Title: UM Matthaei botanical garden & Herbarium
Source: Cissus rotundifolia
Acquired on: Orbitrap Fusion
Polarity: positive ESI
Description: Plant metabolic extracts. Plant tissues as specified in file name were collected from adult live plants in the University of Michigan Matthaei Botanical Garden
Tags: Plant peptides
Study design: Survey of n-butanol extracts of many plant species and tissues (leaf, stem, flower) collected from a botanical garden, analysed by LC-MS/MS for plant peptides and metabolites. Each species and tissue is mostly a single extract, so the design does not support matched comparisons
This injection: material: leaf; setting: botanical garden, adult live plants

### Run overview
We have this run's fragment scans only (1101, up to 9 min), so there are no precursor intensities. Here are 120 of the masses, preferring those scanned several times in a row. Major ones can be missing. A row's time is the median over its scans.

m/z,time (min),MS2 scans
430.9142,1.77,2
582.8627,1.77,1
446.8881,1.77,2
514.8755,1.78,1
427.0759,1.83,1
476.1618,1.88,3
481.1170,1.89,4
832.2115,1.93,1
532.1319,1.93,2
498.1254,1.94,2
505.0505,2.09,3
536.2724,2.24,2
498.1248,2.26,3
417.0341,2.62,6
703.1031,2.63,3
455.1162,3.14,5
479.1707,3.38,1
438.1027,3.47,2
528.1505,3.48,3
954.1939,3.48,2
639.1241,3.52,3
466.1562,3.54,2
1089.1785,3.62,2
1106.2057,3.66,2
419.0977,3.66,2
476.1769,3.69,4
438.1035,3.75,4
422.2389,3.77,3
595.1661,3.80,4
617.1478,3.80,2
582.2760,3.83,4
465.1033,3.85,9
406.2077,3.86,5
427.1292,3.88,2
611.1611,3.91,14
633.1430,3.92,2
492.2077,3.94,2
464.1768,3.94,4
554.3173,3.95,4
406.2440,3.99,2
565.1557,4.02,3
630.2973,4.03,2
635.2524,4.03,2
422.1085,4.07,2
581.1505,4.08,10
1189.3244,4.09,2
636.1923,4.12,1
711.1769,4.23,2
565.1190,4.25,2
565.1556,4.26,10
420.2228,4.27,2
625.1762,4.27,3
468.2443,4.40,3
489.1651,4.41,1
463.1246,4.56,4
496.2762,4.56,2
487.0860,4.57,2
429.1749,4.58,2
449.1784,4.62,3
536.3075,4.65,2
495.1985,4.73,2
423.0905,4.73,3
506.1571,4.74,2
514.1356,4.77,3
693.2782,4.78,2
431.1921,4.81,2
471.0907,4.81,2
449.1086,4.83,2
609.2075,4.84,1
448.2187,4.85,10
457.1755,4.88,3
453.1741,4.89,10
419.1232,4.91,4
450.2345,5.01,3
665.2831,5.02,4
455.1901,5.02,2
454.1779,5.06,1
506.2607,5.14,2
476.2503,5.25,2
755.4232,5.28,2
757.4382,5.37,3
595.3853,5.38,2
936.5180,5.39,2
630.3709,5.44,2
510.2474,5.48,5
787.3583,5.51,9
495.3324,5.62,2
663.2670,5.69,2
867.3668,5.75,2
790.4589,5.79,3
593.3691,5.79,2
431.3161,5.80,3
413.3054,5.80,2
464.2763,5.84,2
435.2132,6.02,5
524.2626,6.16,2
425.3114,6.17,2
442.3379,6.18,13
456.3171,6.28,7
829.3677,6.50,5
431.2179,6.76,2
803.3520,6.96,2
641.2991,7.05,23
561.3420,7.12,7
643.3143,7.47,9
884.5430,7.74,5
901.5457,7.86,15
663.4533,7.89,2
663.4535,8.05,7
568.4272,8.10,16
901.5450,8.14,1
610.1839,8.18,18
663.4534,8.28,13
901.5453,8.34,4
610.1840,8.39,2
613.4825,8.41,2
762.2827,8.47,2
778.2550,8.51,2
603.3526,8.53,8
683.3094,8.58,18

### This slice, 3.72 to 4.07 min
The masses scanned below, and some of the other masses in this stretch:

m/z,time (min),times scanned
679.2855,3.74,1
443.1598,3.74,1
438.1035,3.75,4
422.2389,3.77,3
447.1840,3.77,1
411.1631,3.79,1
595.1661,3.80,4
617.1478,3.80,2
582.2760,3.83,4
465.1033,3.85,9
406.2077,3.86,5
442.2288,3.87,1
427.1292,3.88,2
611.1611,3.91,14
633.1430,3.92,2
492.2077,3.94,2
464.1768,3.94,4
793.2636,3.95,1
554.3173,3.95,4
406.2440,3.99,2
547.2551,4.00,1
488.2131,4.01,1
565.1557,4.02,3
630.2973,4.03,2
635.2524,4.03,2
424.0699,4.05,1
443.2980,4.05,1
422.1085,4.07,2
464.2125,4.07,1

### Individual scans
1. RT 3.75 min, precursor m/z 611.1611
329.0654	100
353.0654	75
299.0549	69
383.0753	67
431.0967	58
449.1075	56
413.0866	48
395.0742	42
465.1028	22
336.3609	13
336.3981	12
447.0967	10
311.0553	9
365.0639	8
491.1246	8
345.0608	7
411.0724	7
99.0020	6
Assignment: Composition C27H31O16+; not identified further.
Peak assignments: 465.1028: C21H21O12+ (loss of C6H10O4); 449.1075: C21H21O11+ (loss of C6H10O5); 447.0967: C14H23O16+ (loss of C13H8); 431.0967: C21H19O10+ (loss of C6H12O6); 413.0866: C21H17O9+ (loss of C6H14O7); 383.0753: C20H15O8+; 353.0654: C19H13O7+; 345.0608: C17H13O8+; 329.0654: C17H13O7+; 311.0553: C17H11O6+; 299.0549: C16H11O6+

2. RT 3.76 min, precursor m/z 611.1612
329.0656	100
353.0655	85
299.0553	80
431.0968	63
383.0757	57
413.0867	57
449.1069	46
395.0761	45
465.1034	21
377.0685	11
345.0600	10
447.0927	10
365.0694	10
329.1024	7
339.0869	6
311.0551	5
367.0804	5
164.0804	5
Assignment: Composition C27H31O16+; not identified further. Class: Flavonoids.
Peak assignments: 465.1034: C21H21O12+ (loss of C6H10O4); 449.1069: C21H21O11+ (loss of C6H10O5); 447.0927: C21H19O11+ (loss of C6H12O5); 431.0968: C21H19O10+ (loss of C6H12O6); 413.0867: C21H17O9+ (loss of C6H14O7); 383.0757: C20H15O8+; 367.0804: C20H15O7+; 353.0655: C19H13O7+; 345.0600: C17H13O8+; 339.0869: C19H15O6+; 329.1024: C18H17O6+; 329.0656: C17H13O7+; 311.0551: C17H11O6+; 299.0553: C16H11O6+

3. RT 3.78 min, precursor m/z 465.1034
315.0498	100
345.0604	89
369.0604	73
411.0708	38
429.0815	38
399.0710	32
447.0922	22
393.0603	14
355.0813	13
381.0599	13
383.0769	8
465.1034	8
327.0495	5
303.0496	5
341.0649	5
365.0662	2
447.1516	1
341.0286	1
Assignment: Composition C21H21O12+; not identified further.
Peak assignments: 465.1034: precursor; 447.0922: C21H19O11+ (loss of H2O); 429.0815: C21H17O10+ (loss of 2 H2O); 411.0708: C21H15O9+ (loss of 3 H2O); 399.0710: C20H15O9+; 393.0603: C21H13O8+; 383.0769: C20H15O8+; 381.0599: C20H13O8+; 369.0604: C19H13O8+; 355.0813: C19H15O7+ (loss of C2H6O5); 345.0604: C17H13O8+ (loss of C4H8O4); 341.0649: C18H13O7+ (loss of C3H8O5); 327.0495: C17H11O7+ (loss of C4H10O5); 315.0498: C16H11O7+ (loss of C5H10O5); 303.0496: C15H11O7+ (loss of C6H10O5)

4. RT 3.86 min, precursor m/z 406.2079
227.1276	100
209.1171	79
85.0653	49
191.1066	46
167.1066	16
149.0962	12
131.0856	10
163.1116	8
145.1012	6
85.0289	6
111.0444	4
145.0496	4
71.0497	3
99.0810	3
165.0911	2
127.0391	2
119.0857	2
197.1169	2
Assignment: [M+NH4]+, C18H28O9, O=C(O)CC1CCC(=O)C1CC=CCCOC1OC(CO)C(O)C(O)C1O, 12:4+3O fatty acyl hexoside [level 2] Isomers are not excluded.
Peak assignments: 227.1276: C12H19O4+ (loss of C6H13NO5); 209.1171: C12H17O3+ (loss of C6H15NO6); 197.1169: C11H17O3+; 191.1066: C12H15O2+; 167.1066: C10H15O2+; 165.0911: C10H13O2+; 163.1116: C11H15O+; 149.0962: C10H13O+; 145.1012: C11H13+; 145.0496: C6H9O4+; 131.0856: C10H11+; 127.0391: C6H7O3+; 111.0444: C6H7O2+; 99.0810: C6H11O+; 85.0653: C5H9O+; 85.0289: C4H5O2+; 71.0497: C4H7O+

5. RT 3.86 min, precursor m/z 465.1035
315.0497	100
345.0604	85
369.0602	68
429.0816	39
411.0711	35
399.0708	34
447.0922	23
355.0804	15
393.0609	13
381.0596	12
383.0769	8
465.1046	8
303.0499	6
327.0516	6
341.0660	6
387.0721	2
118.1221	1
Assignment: Composition C21H21O12+; not identified further.
Peak assignments: 465.1046: precursor; 447.0922: C21H19O11+ (loss of H2O); 429.0816: C21H17O10+ (loss of 2 H2O); 411.0711: C21H15O9+ (loss of 3 H2O); 399.0708: C20H15O9+; 393.0609: C21H13O8+; 383.0769: C20H15O8+; 381.0596: C20H13O8+; 369.0602: C19H13O8+; 355.0804: C19H15O7+ (loss of C2H6O5); 345.0604: C17H13O8+ (loss of C4H8O4); 341.0660: C18H13O7+ (loss of C3H8O5); 327.0516: C17H11O7+ (loss of C4H10O5); 315.0497: C16H11O7+ (loss of C5H10O5); 303.0499: C15H11O7+ (loss of C6H10O5)

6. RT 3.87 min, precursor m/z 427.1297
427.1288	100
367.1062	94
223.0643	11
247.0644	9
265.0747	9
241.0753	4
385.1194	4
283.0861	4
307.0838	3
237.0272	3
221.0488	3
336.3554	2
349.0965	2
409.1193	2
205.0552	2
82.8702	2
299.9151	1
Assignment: Likely metal adduct ion.

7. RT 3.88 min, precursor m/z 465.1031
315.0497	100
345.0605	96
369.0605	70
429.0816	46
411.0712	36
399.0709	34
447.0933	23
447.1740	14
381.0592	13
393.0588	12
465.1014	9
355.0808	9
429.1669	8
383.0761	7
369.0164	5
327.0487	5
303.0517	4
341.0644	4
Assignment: Composition C21H21O12+; not identified further.
Peak assignments: 465.1014: precursor; 447.0933: C21H19O11+ (loss of H2O); 429.0816: C21H17O10+ (loss of 2 H2O); 411.0712: C21H15O9+ (loss of 3 H2O); 399.0709: C20H15O9+; 383.0761: C20H15O8+; 369.0605: C19H13O8+; 355.0808: C19H15O7+ (loss of C2H6O5); 345.0605: C17H13O8+ (loss of C4H8O4); 315.0497: C16H11O7+ (loss of C5H10O5)

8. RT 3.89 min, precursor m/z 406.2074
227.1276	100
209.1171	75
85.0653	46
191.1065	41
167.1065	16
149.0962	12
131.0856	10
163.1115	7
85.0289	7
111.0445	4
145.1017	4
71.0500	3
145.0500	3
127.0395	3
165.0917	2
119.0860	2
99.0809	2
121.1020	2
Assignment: C18H28O9, seen as [M+NH4]+. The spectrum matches 12:4+3O fatty acyl hexoside, O=C(O)CC1CCC(=O)C1CC=CCCOC1OC(CO)C(O)C(O)C1O (MSI level 2). Regioisomers cannot be ruled out by MS2.
Peak assignments: 227.1276: C12H19O4+ (loss of C6H13NO5); 209.1171: C12H17O3+ (loss of C6H15NO6); 191.1065: C12H15O2+; 167.1065: C10H15O2+; 165.0917: C10H13O2+; 163.1115: C11H15O+; 149.0962: C10H13O+; 145.1017: C11H13+; 145.0500: C6H9O4+; 131.0856: C10H11+; 127.0395: C6H7O3+; 111.0445: C6H7O2+; 99.0809: C6H11O+; 85.0653: C5H9O+; 85.0289: C4H5O2+; 71.0500: C4H7O+

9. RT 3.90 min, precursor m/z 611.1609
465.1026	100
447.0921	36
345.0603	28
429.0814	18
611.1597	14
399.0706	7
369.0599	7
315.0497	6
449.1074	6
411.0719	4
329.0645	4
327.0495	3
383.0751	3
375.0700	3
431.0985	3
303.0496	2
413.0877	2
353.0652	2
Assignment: Ion formula probably C27H31O16+.
Peak assignments: 611.1597: precursor; 465.1026: C21H21O12+ (loss of C6H10O4); 449.1074: C21H21O11+ (loss of C6H10O5); 447.0921: C21H19O11+ (loss of C6H12O5); 429.0814: C21H17O10+ (loss of C6H14O6); 399.0706: C20H15O9+; 369.0599: C19H13O8+; 345.0603: C17H13O8+; 329.0645: C17H13O7+; 315.0497: C16H11O7+

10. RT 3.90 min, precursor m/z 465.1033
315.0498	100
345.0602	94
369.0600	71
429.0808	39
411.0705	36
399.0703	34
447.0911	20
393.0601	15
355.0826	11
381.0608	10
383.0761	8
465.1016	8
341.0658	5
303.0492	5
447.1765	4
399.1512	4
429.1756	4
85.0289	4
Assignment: Composition C21H21O12+; not identified further.
Peak assignments: 465.1016: precursor; 447.0911: C21H19O11+ (loss of H2O); 429.0808: C21H17O10+ (loss of 2 H2O); 411.0705: C21H15O9+ (loss of 3 H2O); 399.0703: C20H15O9+; 393.0601: C21H13O8+; 383.0761: C20H15O8+; 381.0608: C20H13O8+; 369.0600: C19H13O8+; 355.0826: C19H15O7+ (loss of C2H6O5); 345.0602: C17H13O8+ (loss of C4H8O4); 341.0658: C18H13O7+ (loss of C3H8O5); 315.0498: C16H11O7+ (loss of C5H10O5); 303.0492: C15H11O7+ (loss of C6H10O5)

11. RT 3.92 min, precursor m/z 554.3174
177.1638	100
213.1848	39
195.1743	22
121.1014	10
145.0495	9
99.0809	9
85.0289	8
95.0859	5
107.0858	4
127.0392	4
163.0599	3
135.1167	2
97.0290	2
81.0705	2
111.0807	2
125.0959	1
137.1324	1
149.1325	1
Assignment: Ion C25H48NO12+, likely [M+NH4]+ of C25H44O12; structure open.
Peak assignments: 213.1848: C13H25O2+; 195.1743: C13H23O+; 177.1638: C13H21+; 145.0495: C6H9O4+; 121.1014: C9H13+; 99.0809: C6H11O+; 95.0859: C7H11+; 85.0289: C4H5O2+

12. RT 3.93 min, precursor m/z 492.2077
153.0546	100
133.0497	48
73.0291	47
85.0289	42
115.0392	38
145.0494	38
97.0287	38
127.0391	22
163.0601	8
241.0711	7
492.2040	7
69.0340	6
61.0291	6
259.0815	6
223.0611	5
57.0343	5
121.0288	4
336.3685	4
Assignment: Ion C21H34NO12+, likely [M+NH4]+ of C21H30O12; structure open.
Peak assignments: 492.2040: precursor; 259.0815: C11H15O7+; 241.0711: C11H13O6+; 223.0611: C11H11O5+; 163.0601: C6H11O5+; 153.0546: C8H9O3+; 145.0494: C6H9O4+; 133.0497: C5H9O4+; 127.0391: C6H7O3+; 115.0392: C5H7O3+; 97.0287: C5H5O2+; 85.0289: C4H5O2+; 73.0291: C3H5O2+; 69.0340: C4H5O+; 61.0291: C2H5O2+; 57.0343: C3H5O+

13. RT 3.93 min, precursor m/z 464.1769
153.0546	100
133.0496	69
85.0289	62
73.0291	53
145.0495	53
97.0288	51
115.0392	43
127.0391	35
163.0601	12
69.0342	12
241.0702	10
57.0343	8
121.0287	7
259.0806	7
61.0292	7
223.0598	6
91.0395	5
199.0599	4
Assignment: [M+NH4]+ of Gaultherin (C19H26O12); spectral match. COC(=O)c1ccccc1OC1OC(COC2OCC(O)C(O)C2O)C(O)C(O)C1O A positional isomer or stereoisomer could give the same spectrum.
Peak assignments: 259.0806: C11H15O7+; 241.0702: C11H13O6+; 223.0598: C11H11O5+; 199.0599: C9H11O5+; 163.0601: C6H11O5+; 153.0546: C8H9O3+; 145.0495: C6H9O4+; 133.0496: C5H9O4+; 127.0391: C6H7O3+; 121.0287: C7H5O2+; 115.0392: C5H7O3+; 97.0288: C5H5O2+; 91.0395: C3H7O3+; 85.0289: C4H5O2+; 73.0291: C3H5O2+; 69.0342: C4H5O+; 61.0292: C2H5O2+; 57.0343: C3H5O+

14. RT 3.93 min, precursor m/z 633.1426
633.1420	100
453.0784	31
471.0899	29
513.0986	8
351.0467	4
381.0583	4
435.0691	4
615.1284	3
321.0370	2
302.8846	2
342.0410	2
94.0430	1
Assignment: Tentatively Lutonarin, O=c1cc(-c2ccc(O)c(O)c2)oc2cc(OC3OC(CO)C(O)C(O)C3O)c(C3OC(CO)C(O)C(O)C3O)c(O)c12 or a related isomer (C27H30O16, [M+Na]+). Class: Flavonoids.
Peak assignments: 633.1420: precursor; 471.0899: C21H20NaO11+ (loss of C6H10O5); 453.0784: C21H18NaO10+ (loss of C6H12O6); 435.0691: C21H16NaO9+ (loss of C6H14O7); 381.0583: C18H14NaO8+; 351.0467: C17H12NaO7+; 321.0370: C16H10NaO6+
Chance of each structure for C27H30O16 [M+Na]+: Lutonarin, O=c1cc(-c2ccc(O)c(O)c2)oc2cc(OC3OC(CO)C(O)C(O)C3O)c(C3OC(CO)C(O)C(O)C3O)c(O)c12, p=0.20; Meloside L, O=c1cc(-c2ccc(O)c(O)c2)oc2cc(O)c(C3OC(CO)C(O)C(O)C3OC3OC(CO)C(O)C(O)C3O)c(O)c12, p=0.06; 2''-O-Galactopyranosylorientin, O=c1cc(-c2ccc(O)c(O)c2)oc2c(C3OC(CO)C(O)C(O)C3OC3OC(CO)C(O)C(O)C3O)c(O)cc(O)c12, p=0.04; something else, p=0.70

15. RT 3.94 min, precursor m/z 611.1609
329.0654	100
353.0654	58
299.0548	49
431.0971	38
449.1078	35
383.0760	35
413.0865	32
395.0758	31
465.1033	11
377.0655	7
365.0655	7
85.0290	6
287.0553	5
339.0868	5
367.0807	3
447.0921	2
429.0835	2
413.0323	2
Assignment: Comes out with scan 14, and the two masses fit one molecule, C27H30O16, as [M+Na]+ there and [M+H]+ here. That would make the ion C27H31O16+.
Peak assignments: 465.1033: C21H21O12+ (loss of C6H10O4); 449.1078: C21H21O11+ (loss of C6H10O5); 431.0971: C21H19O10+ (loss of C6H12O6); 413.0865: C21H17O9+ (loss of C6H14O7); 383.0760: C20H15O8+; 353.0654: C19H13O7+; 339.0868: C19H15O6+; 329.0654: C17H13O7+; 299.0548: C16H11O6+; 287.0553: C15H11O6+; 85.0290: C4H5O2+

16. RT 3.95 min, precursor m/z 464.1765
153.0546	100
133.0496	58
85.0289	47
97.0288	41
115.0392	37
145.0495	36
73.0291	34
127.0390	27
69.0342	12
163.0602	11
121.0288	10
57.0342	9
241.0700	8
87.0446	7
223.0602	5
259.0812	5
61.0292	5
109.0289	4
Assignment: [M+NH4]+ of Gaultherin (C19H26O12); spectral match. COC(=O)c1ccccc1OC1OC(COC2OCC(O)C(O)C2O)C(O)C(O)C1O Stereochemistry is not determined.
Peak assignments: 259.0812: C11H15O7+; 241.0700: C11H13O6+; 223.0602: C11H11O5+; 163.0602: C6H11O5+; 153.0546: C8H9O3+; 145.0495: C6H9O4+; 133.0496: C5H9O4+; 127.0390: C6H7O3+; 121.0288: C7H5O2+; 115.0392: C5H7O3+; 109.0289: C6H5O2+; 97.0288: C5H5O2+; 87.0446: C4H7O2+; 85.0289: C4H5O2+; 73.0291: C3H5O2+; 69.0342: C4H5O+; 61.0292: C2H5O2+; 57.0342: C3H5O+

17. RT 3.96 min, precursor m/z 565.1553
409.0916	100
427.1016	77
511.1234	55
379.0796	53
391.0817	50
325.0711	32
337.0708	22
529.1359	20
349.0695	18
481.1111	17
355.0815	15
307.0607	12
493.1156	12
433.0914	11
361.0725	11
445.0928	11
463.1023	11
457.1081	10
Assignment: [M+H]+ of Isoschaftoside (C26H28O14); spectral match. O=c1cc(-c2ccc(O)cc2)oc2c(C3OC(CO)C(O)C(O)C3O)c(O)c(C3OCC(O)C(O)C3O)c(O)c12 Ambiguous: Schaftoside (O=c1cc(-c2ccc(O)cc2)oc2c(C3OCC(O)C(O)C3O)c(O)c(C3OC(CO)C(O)C(O)C3O)c(O)c12) fits too.
Peak assignments: 529.1359: C26H25O12+ (loss of 2 H2O); 511.1234: C26H23O11+ (loss of 3 H2O); 463.1023: C25H19O9+; 445.0928: C25H17O8+; 433.0914: C24H17O8+; 427.1016: C22H19O9+ (loss of C4H10O5); 355.0815: C19H15O7+; 337.0708: C19H13O6+; 325.0711: C18H13O6+; 307.0607: C18H11O5+

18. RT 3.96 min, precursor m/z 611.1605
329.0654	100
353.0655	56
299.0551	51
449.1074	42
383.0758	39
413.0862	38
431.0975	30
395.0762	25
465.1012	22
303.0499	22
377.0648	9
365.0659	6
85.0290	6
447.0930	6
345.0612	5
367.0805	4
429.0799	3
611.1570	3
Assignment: Appears at about the same time as scan 14, and together they fit one molecule, C27H30O16, as [M+Na]+ there and [M+H]+ here. That would make the ion C27H31O16+.
Peak assignments: 611.1570: precursor; 449.1074: C21H21O11+ (loss of C6H10O5); 447.0930: C21H19O11+ (loss of C6H12O5); 431.0975: C21H19O10+ (loss of C6H12O6); 413.0862: C21H17O9+ (loss of C6H14O7); 383.0758: C20H15O8+; 353.0655: C19H13O7+; 345.0612: C17H13O8+; 329.0654: C17H13O7+; 303.0499: C15H11O7+; 299.0551: C16H11O6+; 85.0290: C4H5O2+

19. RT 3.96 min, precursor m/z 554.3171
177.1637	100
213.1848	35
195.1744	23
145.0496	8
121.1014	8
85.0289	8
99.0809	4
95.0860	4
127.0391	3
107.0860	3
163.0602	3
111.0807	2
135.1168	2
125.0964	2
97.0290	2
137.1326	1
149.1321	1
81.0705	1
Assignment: Ion C25H48NO12+, likely [M+NH4]+ of C25H44O12; structure open.
Peak assignments: 213.1848: C13H25O2+; 195.1744: C13H23O+; 177.1637: C13H21+; 145.0496: C6H9O4+; 121.1014: C9H13+; 99.0809: C6H11O+; 85.0289: C4H5O2+

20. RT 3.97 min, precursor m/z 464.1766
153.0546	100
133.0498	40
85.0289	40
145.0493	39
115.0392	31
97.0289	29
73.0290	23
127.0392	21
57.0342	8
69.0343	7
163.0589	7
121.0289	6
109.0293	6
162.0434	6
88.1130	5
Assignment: Composition C19H30NO12+; not identified further.
Peak assignments: 153.0546: C8H9O3+; 145.0493: C6H9O4+; 133.0498: C5H9O4+; 127.0392: C6H7O3+; 121.0289: C7H5O2+; 115.0392: C5H7O3+; 109.0293: C6H5O2+; 97.0289: C5H5O2+; 85.0289: C4H5O2+; 73.0290: C3H5O2+; 69.0343: C4H5O+; 57.0342: C3H5O+

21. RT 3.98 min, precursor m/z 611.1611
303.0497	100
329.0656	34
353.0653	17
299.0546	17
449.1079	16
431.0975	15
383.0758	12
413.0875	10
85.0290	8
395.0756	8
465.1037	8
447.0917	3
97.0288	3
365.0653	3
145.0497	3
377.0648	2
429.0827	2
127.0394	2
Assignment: Comes out with scan 14, and the two masses fit one molecule, C27H30O16, as [M+Na]+ there and [M+H]+ here. So this ion is probably C27H31O16+.
Peak assignments: 449.1079: C21H21O11+ (loss of C6H10O5); 431.0975: C21H19O10+ (loss of C6H12O6); 413.0875: C21H17O9+ (loss of C6H14O7); 353.0653: C19H13O7+; 329.0656: C17H13O7+; 303.0497: C15H11O7+; 299.0546: C16H11O6+; 145.0497: C6H9O4+; 127.0394: C6H7O3+; 97.0288: C5H5O2+; 85.0290: C4H5O2+

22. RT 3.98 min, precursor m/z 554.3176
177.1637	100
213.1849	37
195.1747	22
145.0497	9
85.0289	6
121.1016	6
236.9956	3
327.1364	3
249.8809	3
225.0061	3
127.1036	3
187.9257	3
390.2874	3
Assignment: Ion C25H48NO12+, likely [M+NH4]+ of C25H44O12; structure open.
Peak assignments: 213.1849: C13H25O2+; 195.1747: C13H23O+; 177.1637: C13H21+; 145.0497: C6H9O4+; 121.1016: C9H13+; 85.0289: C4H5O2+

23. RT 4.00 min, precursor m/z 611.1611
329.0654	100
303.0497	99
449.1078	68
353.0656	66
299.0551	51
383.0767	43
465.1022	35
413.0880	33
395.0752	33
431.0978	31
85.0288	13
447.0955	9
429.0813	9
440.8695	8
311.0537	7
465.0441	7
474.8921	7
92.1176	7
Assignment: Appears at about the same time as scan 14, and together they fit one molecule, C27H30O16, as [M+Na]+ there and [M+H]+ here. That would make the ion C27H31O16+.
Peak assignments: 465.1022: C21H21O12+ (loss of C6H10O4); 449.1078: C21H21O11+ (loss of C6H10O5); 431.0978: C21H19O10+ (loss of C6H12O6); 429.0813: C21H17O10+ (loss of C6H14O6); 413.0880: C21H17O9+ (loss of C6H14O7); 383.0767: C20H15O8+; 353.0656: C19H13O7+; 329.0654: C17H13O7+; 303.0497: C15H11O7+; 299.0551: C16H11O6+; 85.0288: C4H5O2+

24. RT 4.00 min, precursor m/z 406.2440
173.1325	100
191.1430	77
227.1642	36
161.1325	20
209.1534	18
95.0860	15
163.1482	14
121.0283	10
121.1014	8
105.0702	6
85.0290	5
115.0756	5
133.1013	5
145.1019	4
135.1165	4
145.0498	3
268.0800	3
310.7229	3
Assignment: Ion C19H36NO8+, likely [M+NH4]+ of C19H32O8; structure open.
Peak assignments: 227.1642: C13H23O3+ (loss of C6H13NO5); 209.1534: C13H21O2+ (loss of C6H15NO6); 191.1430: C13H19O+; 173.1325: C13H17+; 163.1482: C12H19+; 161.1325: C12H17+; 145.1019: C11H13+; 133.1013: C10H13+; 121.1014: C9H13+; 121.0283: C7H5O2+; 115.0756: C6H11O2+; 105.0702: C8H9+; 95.0860: C7H11+; 85.0290: C4H5O2+
Chance of each structure for C19H32O8 [M+NH4]+: CC(=O)CCC1=C(C)C(OC2OC(CO)C(O)C(O)C2O)C(O)CC1(C)C, p=0.20; something else, p=0.80

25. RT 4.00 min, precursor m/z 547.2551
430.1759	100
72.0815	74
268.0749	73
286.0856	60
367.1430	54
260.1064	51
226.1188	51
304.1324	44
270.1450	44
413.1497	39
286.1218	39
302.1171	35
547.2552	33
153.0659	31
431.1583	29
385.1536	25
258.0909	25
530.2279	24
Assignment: Ion formula probably C30H35N4O6+.
Peak assignments: 547.2552: precursor; 530.2279: C30H32N3O6+ (loss of NH3); 430.1759: C25H24N3O4+ (loss of C5H11NO2); 413.1497: C25H21N2O4+ (loss of C5H14N2O2); 385.1536: C24H21N2O3+ (loss of C6H14N2O3); 367.1430: C24H19N2O2+ (loss of C6H16N2O4); 302.1171: C20H16NO2+; 286.0856: C19H12NO2+; 270.1450: C12H20N3O4+; 260.1064: C18H14NO+; 258.0909: C18H12NO+; 226.1188: C10H16N3O3+; 153.0659: C7H9N2O2+; 72.0815: C4H10N+

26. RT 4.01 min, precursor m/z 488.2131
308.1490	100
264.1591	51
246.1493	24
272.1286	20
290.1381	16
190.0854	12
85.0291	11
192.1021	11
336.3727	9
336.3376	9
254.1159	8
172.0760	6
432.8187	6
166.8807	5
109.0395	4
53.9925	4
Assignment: Ion formula probably C22H34NO11+.
Peak assignments: 308.1490: C16H22NO5+ (loss of C6H12O6); 290.1381: C16H20NO4+ (loss of C6H14O7); 264.1591: C15H22NO3+; 246.1493: C15H20NO2+; 192.1021: C11H14NO2+; 172.0760: C11H10NO+; 85.0291: C4H5O2+

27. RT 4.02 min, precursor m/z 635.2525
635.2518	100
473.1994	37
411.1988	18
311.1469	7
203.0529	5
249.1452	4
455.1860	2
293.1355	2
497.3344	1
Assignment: Ion C26H44NaO16+, likely [M+Na]+ of C26H44O16; structure open.
Peak assignments: 635.2518: precursor; 473.1994: C20H34NaO11+ (loss of C6H10O5); 411.1988: C19H32NaO8+; 311.1469: C14H24NaO6+; 293.1355: C14H22NaO5+; 203.0529: C6H12NaO6+
Chance of each structure for C26H44O16 [M+Na]+: CC(CC=CCC(C)C(CC(=O)O)OC1OC(CO)C(O)C(O)C1O)C(CC(=O)O)OC1OC(CO)C(O)C(O)C1O, p=0.19; something else, p=0.81

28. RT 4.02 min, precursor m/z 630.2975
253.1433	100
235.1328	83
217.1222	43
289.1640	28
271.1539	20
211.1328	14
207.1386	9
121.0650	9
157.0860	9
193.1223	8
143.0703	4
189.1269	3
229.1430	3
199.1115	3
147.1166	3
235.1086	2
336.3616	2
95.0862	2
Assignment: Comes out with scan 27, and together they fit one molecule, C26H44O16, as [M+Na]+ there and [M+NH4]+ here. That would make the ion C26H48NO16+.
Peak assignments: 289.1640: C14H25O6+; 271.1539: C14H23O5+; 253.1433: C14H21O4+; 235.1328: C14H19O3+; 217.1222: C14H17O2+; 211.1328: C12H19O3+; 207.1386: C13H19O2+; 193.1223: C12H17O2+; 157.0860: C8H13O3+; 121.0650: C8H9O+
Chance of each structure for C26H44O16 [M+NH4]+: CC(CC=CCC(C)C(CC(=O)O)OC1OC(CO)C(O)C(O)C1O)C(CC(=O)O)OC1OC(CO)C(O)C(O)C1O, p=0.17; something else, p=0.83

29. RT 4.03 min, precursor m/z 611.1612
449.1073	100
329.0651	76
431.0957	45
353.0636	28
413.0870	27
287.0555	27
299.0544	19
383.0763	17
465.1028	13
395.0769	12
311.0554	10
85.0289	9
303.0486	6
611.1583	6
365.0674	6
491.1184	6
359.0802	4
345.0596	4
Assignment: Elutes with scan 14, and the two masses fit one molecule, C27H30O16, as [M+Na]+ there and [M+H]+ here. From this scan alone: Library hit: O=c1cc(-c2ccc(O)c(O)c2)oc2c(C3OC(CO)C(O)C(O)C3OC3OC(CO)C(O)C(O)C3O)c(O)cc(O)c12; C27H30O16; [M+H]+. A positional isomer or stereoisomer could give the same spectrum.
Peak assignments: 611.1583: precursor; 491.1184: C23H23O12+ (loss of C4H8O4); 449.1073: C21H21O11+ (loss of C6H10O5); 413.0870: C21H17O9+ (loss of C6H14O7); 383.0763: C20H15O8+; 329.0651: C17H13O7+; 311.0554: C17H11O6+; 299.0544: C16H11O6+; 287.0555: C15H11O6+; 85.0289: C4H5O2+

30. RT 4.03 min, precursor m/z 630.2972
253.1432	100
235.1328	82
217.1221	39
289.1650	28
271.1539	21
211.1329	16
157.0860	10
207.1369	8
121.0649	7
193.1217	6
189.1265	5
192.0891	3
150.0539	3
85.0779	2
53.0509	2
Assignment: Appears at about the same time as scan 27, and together they fit one molecule, C26H44O16, as [M+Na]+ there and [M+NH4]+ here. So this ion is probably C26H48NO16+.
Peak assignments: 289.1650: C14H25O6+; 271.1539: C14H23O5+; 253.1432: C14H21O4+; 235.1328: C14H19O3+; 217.1221: C14H17O2+; 211.1329: C12H19O3+; 193.1217: C12H17O2+; 157.0860: C8H13O3+; 121.0649: C8H9O+
Chance of each structure for C26H44O16 [M+NH4]+: CC(CC=CCC(C)C(CC(=O)O)OC1OC(CO)C(O)C(O)C1O)C(CC(=O)O)OC1OC(CO)C(O)C(O)C1O, p=0.16; something else, p=0.84

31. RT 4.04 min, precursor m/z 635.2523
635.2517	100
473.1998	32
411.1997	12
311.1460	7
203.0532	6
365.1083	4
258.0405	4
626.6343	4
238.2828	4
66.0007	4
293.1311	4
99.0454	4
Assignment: Ion C26H44NaO16+, likely [M+Na]+ of C26H44O16; structure open.
Peak assignments: 635.2517: precursor; 473.1998: C20H34NaO11+ (loss of C6H10O5); 411.1997: C19H32NaO8+; 365.1083: C14H21O11+; 311.1460: C14H24NaO6+; 203.0532: C6H12NaO6+
Chance of each structure for C26H44O16 [M+Na]+: CC(CC=CCC(C)C(CC(=O)O)OC1OC(CO)C(O)C(O)C1O)C(CC(=O)O)OC1OC(CO)C(O)C(O)C1O, p=0.18; something else, p=0.82

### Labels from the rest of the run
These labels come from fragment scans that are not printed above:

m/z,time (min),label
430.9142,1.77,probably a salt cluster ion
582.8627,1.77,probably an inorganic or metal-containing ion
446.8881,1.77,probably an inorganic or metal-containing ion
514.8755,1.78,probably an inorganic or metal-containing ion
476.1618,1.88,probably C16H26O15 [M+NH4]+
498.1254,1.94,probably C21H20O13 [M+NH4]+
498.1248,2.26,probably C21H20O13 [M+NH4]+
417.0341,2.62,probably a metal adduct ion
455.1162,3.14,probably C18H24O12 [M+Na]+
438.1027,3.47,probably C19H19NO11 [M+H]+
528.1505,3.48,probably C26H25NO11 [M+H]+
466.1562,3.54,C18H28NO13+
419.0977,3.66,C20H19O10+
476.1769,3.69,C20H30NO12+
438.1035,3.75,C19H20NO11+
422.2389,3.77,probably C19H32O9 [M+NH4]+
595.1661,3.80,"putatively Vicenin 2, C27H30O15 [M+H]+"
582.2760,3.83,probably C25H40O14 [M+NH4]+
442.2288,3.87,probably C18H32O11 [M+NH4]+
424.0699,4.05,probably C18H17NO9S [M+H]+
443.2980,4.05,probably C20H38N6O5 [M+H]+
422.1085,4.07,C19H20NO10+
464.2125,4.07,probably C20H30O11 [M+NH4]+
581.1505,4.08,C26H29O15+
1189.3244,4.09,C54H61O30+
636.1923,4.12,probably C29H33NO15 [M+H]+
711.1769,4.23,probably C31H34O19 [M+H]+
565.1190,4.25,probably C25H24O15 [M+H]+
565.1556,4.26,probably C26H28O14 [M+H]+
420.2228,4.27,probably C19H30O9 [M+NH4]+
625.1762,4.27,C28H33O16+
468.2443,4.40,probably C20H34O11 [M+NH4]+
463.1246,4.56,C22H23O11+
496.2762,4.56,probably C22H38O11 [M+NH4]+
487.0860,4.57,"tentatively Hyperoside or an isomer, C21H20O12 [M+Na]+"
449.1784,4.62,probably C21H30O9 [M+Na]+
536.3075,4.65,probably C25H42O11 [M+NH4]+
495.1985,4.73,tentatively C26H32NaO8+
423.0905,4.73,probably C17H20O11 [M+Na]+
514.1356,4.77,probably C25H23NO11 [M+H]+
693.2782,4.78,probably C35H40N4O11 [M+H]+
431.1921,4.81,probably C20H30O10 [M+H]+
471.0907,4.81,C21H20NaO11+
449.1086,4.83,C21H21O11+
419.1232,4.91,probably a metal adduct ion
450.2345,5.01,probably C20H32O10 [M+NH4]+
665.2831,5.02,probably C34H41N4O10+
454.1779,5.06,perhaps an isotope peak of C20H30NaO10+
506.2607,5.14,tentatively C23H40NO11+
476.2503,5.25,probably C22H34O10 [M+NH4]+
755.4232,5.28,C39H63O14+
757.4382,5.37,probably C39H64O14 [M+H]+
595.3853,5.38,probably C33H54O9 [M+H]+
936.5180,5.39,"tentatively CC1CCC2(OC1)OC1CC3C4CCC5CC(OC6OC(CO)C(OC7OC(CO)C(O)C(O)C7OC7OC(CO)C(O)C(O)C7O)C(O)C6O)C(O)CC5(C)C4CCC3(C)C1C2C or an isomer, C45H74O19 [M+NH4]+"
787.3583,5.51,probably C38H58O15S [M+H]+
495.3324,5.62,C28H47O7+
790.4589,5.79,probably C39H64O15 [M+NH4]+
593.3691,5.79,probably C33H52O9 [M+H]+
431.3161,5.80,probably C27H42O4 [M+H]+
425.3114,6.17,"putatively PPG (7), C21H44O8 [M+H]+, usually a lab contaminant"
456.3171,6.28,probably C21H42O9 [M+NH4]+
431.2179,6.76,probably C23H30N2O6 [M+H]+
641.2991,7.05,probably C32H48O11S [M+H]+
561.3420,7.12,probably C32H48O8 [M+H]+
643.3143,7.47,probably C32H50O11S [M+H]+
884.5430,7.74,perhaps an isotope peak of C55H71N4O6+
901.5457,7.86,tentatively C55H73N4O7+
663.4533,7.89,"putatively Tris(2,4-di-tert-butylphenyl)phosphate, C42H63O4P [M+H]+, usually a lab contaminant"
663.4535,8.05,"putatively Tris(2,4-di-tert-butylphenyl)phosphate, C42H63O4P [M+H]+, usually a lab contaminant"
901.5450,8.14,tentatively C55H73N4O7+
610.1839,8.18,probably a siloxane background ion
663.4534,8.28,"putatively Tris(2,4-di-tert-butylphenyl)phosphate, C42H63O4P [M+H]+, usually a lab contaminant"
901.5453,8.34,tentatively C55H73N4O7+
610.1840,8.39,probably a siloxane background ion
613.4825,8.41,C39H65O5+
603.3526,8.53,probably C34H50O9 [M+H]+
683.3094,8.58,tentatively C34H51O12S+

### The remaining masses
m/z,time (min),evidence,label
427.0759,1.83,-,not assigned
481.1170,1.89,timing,probably [M+Na]+ of the molecule that gives 476.1618 (C16H26O15)
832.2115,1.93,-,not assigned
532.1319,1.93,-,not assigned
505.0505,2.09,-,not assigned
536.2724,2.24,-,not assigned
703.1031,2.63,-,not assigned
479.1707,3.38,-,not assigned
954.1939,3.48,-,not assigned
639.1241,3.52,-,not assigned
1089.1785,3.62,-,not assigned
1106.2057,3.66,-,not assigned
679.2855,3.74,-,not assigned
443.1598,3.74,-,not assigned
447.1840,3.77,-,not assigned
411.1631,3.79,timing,probably [M+Na]+ of the molecule that gives 406.2077 (putatively 12:4+3O fatty acyl hexoside or an isomer)
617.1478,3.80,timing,probably [M+Na]+ of the molecule that gives 595.1661 (putatively Vicenin 2)
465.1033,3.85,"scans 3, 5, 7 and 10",C21H21O12+
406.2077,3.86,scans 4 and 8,"putatively 12:4+3O fatty acyl hexoside or an isomer, C18H28O9 [M+NH4]+"
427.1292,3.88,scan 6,probably a metal adduct ion
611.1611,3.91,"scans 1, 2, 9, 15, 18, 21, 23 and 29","putatively O=c1cc(-c2ccc(O)c(O)c2)oc2c(C3OC(CO)C(O)C(O)C3OC3OC(CO)C(O)C(O)C3O)c(O)cc(O)c12 or an isomer, C27H30O16 [M+H]+"
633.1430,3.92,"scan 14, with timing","tentatively Lutonarin or an isomer, C27H30O16 [M+Na]+, though it may just be [M+Na]+ of the molecule that gives 611.1611 (C27H30O16)"
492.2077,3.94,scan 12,probably C21H30O12 [M+NH4]+
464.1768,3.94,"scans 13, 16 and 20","putatively Gaultherin or an isomer, C19H26O12 [M+NH4]+"
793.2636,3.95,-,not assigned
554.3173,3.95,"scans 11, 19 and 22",probably C25H44O12 [M+NH4]+
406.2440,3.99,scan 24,probably C19H32O8 [M+NH4]+
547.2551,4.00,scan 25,tentatively C30H35N4O6+
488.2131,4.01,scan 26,tentatively C22H34NO11+
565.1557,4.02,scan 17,"putatively Isoschaftoside or an isomer, C26H28O14 [M+H]+"
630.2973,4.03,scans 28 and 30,probably C26H44O16 [M+NH4]+
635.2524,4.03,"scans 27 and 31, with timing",probably [M+Na]+ of the molecule that gives 630.2973 (C26H44O16)
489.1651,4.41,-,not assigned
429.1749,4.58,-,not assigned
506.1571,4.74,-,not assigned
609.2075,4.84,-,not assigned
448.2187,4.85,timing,probably [M+NH4]+ of the molecule that gives 431.1921 (C20H30O10)
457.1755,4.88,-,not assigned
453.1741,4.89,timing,probably [M+Na]+ of the molecule that gives 431.1921 (C20H30O10)
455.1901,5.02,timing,probably [M+Na]+ of the molecule that gives 450.2345 (C20H32O10)
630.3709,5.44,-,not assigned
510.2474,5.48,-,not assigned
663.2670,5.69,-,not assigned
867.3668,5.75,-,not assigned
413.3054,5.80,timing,probably [M+H-H2O]+ of the molecule that gives 431.3161 (C27H42O4)
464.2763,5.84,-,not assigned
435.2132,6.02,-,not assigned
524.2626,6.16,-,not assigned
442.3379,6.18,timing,"probably [M+NH4]+ of the molecule that gives 425.3114 (putatively PPG (7)), usually a lab contaminant"
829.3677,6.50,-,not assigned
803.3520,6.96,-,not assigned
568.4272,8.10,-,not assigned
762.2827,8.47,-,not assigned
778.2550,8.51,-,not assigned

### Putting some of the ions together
- At 1.88 min, 2 masses probably come from one molecule, C16H26O15: 476.1618 [M+NH4]+ and 481.1170 [M+Na]+.
- At 3.80 min, 2 masses probably come from one molecule, putatively Vicenin 2 (C27H30O15): 595.1661 [M+H]+ and 617.1478 [M+Na]+.
- At 3.86 min, 2 masses probably come from one molecule, putatively 12:4+3O fatty acyl hexoside or an isomer (C18H28O9): 406.2077 [M+NH4]+ and 411.1631 [M+Na]+.
- At 4.03 min, 2 masses probably come from one molecule, C26H44O16: 630.2973 [M+NH4]+ and 635.2524 [M+Na]+.
- At 4.81 min, 3 masses probably come from one molecule, C20H30O10: 431.1921 [M+H]+, 453.1741 [M+Na]+ and 448.2187 [M+NH4]+.
- At 5.01 min, 2 masses probably come from one molecule, C20H32O10: 450.2345 [M+NH4]+ and 455.1901 [M+Na]+.
- At 5.80 min, 2 masses probably come from one molecule, C27H42O4: 431.3161 [M+H]+ and 413.3054 [M+H-H2O]+.
- At 6.17 min, 2 masses probably come from one molecule, putatively PPG (7) (C21H44O8), usually a lab contaminant: 425.3114 [M+H]+ and 442.3379 [M+NH4]+.